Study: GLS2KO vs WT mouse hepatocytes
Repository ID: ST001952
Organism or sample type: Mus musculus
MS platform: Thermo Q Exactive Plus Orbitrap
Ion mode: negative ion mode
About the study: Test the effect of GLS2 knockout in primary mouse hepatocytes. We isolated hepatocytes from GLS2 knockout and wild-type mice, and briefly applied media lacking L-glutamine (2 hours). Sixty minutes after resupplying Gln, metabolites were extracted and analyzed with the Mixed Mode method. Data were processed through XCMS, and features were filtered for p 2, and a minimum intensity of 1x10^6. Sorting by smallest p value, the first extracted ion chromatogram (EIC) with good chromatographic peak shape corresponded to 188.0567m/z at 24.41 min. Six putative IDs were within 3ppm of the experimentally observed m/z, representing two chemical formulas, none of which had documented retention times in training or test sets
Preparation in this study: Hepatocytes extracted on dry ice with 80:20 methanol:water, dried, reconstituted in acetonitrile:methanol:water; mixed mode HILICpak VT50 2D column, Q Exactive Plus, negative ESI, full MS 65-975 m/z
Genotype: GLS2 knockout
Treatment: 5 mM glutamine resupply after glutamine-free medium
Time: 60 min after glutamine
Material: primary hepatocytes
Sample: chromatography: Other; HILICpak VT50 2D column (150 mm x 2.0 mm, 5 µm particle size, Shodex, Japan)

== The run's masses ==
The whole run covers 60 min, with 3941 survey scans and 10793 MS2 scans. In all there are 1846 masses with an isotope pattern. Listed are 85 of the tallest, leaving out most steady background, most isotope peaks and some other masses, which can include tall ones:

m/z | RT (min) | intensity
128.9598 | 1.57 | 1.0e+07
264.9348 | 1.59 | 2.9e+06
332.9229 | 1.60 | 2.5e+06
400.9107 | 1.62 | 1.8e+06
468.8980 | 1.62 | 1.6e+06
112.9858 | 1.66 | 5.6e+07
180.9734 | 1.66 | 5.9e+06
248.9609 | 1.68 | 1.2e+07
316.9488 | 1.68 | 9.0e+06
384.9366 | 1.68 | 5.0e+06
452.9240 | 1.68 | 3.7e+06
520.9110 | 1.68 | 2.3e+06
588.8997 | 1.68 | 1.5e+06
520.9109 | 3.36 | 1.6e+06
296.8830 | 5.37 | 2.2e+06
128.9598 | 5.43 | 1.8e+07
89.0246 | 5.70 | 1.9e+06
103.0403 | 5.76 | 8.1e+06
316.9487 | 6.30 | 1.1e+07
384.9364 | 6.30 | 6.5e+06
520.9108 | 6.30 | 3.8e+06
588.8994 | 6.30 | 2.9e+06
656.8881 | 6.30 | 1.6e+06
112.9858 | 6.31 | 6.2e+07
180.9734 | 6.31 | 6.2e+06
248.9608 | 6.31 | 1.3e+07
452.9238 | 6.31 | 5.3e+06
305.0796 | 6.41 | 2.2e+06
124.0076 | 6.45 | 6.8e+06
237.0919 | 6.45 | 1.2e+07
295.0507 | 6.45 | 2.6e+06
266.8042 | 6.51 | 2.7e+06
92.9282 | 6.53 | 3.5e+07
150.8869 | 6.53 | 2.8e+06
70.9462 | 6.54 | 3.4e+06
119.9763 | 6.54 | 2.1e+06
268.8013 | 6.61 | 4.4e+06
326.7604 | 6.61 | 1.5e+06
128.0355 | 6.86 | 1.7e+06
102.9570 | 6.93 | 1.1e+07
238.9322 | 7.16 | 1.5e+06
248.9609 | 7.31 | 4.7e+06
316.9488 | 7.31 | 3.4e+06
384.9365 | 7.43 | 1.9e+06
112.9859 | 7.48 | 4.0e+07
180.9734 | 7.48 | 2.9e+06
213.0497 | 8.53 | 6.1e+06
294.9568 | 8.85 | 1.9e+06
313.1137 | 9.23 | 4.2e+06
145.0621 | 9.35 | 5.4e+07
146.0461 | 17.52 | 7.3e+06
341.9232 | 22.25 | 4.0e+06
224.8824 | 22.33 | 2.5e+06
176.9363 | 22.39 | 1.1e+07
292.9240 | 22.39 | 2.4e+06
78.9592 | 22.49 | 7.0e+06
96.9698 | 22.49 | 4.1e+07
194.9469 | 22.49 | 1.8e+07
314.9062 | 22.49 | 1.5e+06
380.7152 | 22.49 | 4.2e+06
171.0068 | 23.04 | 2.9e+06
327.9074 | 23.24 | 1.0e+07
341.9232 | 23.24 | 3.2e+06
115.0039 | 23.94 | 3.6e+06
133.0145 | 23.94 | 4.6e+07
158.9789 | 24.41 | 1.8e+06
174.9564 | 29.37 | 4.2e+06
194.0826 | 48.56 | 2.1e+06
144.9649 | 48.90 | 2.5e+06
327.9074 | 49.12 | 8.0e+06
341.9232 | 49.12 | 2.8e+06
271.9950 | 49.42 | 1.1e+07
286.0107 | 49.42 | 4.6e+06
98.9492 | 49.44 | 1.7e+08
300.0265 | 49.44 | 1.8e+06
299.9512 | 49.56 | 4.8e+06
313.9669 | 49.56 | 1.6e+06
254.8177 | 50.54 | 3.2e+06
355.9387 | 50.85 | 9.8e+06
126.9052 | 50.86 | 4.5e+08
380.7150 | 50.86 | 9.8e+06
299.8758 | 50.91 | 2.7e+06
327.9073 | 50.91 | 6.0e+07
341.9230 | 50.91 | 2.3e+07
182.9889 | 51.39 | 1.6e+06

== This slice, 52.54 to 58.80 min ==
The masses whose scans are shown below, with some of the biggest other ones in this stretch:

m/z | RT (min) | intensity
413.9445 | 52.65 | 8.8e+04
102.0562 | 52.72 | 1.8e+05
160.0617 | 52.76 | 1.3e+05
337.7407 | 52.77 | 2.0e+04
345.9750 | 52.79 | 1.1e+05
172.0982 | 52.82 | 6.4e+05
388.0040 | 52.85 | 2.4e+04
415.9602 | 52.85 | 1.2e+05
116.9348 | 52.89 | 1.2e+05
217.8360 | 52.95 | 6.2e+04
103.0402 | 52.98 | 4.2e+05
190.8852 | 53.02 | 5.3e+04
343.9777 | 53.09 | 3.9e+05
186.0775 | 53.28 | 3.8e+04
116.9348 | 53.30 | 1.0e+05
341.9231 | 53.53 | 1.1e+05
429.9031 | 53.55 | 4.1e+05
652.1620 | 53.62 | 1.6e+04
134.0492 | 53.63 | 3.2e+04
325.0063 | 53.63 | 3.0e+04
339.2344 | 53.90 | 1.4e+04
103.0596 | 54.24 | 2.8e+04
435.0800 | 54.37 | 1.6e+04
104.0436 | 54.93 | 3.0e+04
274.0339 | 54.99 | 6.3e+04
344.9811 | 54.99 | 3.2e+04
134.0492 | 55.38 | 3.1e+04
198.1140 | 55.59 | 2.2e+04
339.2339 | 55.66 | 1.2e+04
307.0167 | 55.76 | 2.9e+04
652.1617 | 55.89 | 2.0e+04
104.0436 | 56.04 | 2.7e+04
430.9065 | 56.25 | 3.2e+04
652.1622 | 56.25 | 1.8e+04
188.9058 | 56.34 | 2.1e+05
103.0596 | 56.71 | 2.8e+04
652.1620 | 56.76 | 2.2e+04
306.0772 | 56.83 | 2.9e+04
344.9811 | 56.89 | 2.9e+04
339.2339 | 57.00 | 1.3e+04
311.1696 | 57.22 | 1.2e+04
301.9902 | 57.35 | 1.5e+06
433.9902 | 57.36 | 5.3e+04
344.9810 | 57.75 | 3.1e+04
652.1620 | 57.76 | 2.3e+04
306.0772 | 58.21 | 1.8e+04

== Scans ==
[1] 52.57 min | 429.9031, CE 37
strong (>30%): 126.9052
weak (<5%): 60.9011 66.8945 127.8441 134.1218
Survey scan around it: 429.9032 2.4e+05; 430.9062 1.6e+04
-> Reads as inorganic or metal-containing ion. Confidence 0.65.

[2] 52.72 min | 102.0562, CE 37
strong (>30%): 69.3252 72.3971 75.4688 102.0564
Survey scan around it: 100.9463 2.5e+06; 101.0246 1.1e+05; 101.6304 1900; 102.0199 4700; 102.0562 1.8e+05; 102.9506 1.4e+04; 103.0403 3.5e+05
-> Ion formula probably C4H8NO2-. May be an in-source fragment. Much of the strong signal is not assigned to this ion.

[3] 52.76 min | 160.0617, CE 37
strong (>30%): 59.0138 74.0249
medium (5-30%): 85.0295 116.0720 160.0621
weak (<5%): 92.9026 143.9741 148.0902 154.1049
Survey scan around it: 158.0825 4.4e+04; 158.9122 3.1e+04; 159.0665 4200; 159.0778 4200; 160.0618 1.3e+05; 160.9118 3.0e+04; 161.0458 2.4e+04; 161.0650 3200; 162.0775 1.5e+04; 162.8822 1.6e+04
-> Composition C6H10NO4-; not identified further. Confidence 1.00.
Peak formulas, by exact mass:
  59.0138 C2H3O2-
  74.0249 C2H4NO2- (loss of C4H6O2)
  85.0295 C4H5O2- (loss of C2H5NO2)
  116.0720 C5H10NO2- (loss of CO2)
  160.0621 C6H10NO4- precursor

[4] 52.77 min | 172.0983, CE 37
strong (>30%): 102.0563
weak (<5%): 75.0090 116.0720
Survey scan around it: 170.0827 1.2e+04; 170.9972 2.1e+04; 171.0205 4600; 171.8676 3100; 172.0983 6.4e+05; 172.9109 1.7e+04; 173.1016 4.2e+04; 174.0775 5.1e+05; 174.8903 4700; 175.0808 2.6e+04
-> Ion C8H14NO3-, likely [M-H]- of C8H15NO3; structure open. Confidence 0.98. Class: Carboxylic acids and derivatives.
Peak formulas, by exact mass:
  75.0090 C2H3O3- (loss of C6H11N)
  102.0563 C4H8NO2- (loss of C4H6O)

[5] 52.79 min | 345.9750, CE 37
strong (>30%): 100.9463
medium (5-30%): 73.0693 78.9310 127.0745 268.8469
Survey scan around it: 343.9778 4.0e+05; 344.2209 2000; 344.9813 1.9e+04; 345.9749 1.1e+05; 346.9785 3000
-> Reads as inorganic or metal-containing ion. Confidence 0.65.

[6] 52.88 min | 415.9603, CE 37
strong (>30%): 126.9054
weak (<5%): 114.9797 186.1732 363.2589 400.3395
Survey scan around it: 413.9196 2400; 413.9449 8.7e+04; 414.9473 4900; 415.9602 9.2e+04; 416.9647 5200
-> Reads as inorganic or metal-containing ion. Confidence 0.65.

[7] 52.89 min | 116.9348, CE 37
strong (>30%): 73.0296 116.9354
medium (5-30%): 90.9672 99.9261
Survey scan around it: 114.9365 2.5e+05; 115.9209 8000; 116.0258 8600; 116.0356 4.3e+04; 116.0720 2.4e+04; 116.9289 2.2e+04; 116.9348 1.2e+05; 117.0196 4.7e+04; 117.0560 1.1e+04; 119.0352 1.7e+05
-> Ion formula probably C3H2Br-.

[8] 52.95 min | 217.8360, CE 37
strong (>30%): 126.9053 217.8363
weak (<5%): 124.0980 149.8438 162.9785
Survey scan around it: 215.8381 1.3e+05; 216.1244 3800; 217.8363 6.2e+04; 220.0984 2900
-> Reads as inorganic or metal-containing ion. Confidence 0.65.

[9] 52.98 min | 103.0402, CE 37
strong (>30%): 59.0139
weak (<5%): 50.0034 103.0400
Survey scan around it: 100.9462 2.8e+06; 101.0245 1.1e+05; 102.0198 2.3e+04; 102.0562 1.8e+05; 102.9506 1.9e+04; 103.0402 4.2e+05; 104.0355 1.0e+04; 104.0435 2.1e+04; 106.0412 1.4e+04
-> Composition C4H7O3-; not identified further. This scan alone may not settle the call. Confidence 0.98.
Peak formulas, by exact mass:
  59.0139 C2H3O2- (loss of C2H4O)
  103.0400 C4H7O3- precursor

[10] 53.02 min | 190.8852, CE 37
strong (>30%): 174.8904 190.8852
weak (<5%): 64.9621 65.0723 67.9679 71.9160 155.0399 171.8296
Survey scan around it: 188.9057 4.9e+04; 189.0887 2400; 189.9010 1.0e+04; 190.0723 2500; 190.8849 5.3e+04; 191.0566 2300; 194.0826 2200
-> Reads as inorganic or metal-containing ion. Confidence 0.65.

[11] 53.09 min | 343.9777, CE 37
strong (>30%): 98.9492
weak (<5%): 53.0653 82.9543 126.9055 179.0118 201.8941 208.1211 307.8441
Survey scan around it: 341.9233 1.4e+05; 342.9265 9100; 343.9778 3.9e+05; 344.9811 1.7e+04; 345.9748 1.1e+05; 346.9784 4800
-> Tentative formulas, best first: C13H5ClF2NO6-, score 0.18. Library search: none.

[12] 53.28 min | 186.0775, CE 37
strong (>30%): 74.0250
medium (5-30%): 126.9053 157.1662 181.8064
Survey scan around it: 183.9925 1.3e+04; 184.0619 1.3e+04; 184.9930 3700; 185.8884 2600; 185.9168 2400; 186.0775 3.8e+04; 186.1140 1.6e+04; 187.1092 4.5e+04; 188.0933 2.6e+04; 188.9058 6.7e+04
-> Ion C8H12NO4-, likely [M-H]- of C8H13NO4; structure open. Confidence 0.91. Class: Carboxylic acids and derivatives.
Peak formulas, by exact mass:
  74.0250 C2H4NO2-

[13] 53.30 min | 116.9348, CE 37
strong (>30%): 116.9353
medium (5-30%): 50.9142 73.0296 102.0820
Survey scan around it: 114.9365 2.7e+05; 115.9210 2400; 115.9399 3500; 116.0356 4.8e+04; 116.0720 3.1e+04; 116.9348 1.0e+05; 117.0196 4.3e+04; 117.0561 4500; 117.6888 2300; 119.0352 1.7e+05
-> Ion formula probably C3H2Br-.

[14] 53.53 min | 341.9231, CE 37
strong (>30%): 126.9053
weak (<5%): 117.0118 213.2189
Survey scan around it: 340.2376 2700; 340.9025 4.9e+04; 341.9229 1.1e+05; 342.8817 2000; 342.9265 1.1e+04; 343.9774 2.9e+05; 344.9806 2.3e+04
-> Reads as inorganic or metal-containing ion. Confidence 0.65.

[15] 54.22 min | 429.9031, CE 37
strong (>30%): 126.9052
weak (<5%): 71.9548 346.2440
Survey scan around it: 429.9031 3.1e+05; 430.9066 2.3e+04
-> Reads as inorganic or metal-containing ion. Confidence 0.65.

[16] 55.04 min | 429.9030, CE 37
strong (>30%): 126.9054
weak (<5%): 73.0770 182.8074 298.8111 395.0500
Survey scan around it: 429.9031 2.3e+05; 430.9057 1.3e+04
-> Reads as inorganic or metal-containing ion. Confidence 0.65.

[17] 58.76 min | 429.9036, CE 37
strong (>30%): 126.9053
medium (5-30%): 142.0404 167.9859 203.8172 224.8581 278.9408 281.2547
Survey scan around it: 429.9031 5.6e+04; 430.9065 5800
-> Reads as inorganic or metal-containing ion. Confidence 0.65.

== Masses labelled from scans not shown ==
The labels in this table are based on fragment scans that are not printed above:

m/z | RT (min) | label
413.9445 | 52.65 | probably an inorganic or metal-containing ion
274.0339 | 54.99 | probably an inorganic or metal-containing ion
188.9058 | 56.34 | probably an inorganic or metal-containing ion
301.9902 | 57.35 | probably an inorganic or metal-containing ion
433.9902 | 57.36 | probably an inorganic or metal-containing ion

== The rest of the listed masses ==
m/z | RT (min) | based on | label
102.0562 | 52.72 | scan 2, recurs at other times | tentatively C4H8NO2- (the spectrum may be mixed) (perhaps background, or a peak's tail)
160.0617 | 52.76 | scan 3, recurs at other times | C6H10NO4- (perhaps background, or a peak's tail)
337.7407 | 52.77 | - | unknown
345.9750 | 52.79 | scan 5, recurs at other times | probably an inorganic or metal-containing ion (perhaps background, or a peak's tail)
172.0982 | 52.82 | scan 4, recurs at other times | probably C8H15NO3 [M-H]- (perhaps background, or a peak's tail)
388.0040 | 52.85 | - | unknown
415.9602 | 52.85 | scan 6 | probably an inorganic or metal-containing ion
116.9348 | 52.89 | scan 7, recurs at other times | tentatively C3H2Br- (perhaps background, or a peak's tail)
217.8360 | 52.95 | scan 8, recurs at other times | probably an inorganic or metal-containing ion (perhaps background, or a peak's tail)
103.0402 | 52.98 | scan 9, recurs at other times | probably C4H7O3- (perhaps background, or a peak's tail)
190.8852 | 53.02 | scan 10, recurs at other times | probably an inorganic or metal-containing ion (perhaps background, or a peak's tail)
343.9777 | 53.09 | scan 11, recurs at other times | unknown (perhaps background, or a peak's tail)
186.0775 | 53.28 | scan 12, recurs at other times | probably C8H13NO4 [M-H]- (perhaps background, or a peak's tail)
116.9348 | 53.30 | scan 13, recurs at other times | tentatively C3H2Br- (perhaps background, or a peak's tail)
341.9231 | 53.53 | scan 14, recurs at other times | probably an inorganic or metal-containing ion (perhaps background, or a peak's tail)
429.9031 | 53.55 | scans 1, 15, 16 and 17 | probably an inorganic or metal-containing ion
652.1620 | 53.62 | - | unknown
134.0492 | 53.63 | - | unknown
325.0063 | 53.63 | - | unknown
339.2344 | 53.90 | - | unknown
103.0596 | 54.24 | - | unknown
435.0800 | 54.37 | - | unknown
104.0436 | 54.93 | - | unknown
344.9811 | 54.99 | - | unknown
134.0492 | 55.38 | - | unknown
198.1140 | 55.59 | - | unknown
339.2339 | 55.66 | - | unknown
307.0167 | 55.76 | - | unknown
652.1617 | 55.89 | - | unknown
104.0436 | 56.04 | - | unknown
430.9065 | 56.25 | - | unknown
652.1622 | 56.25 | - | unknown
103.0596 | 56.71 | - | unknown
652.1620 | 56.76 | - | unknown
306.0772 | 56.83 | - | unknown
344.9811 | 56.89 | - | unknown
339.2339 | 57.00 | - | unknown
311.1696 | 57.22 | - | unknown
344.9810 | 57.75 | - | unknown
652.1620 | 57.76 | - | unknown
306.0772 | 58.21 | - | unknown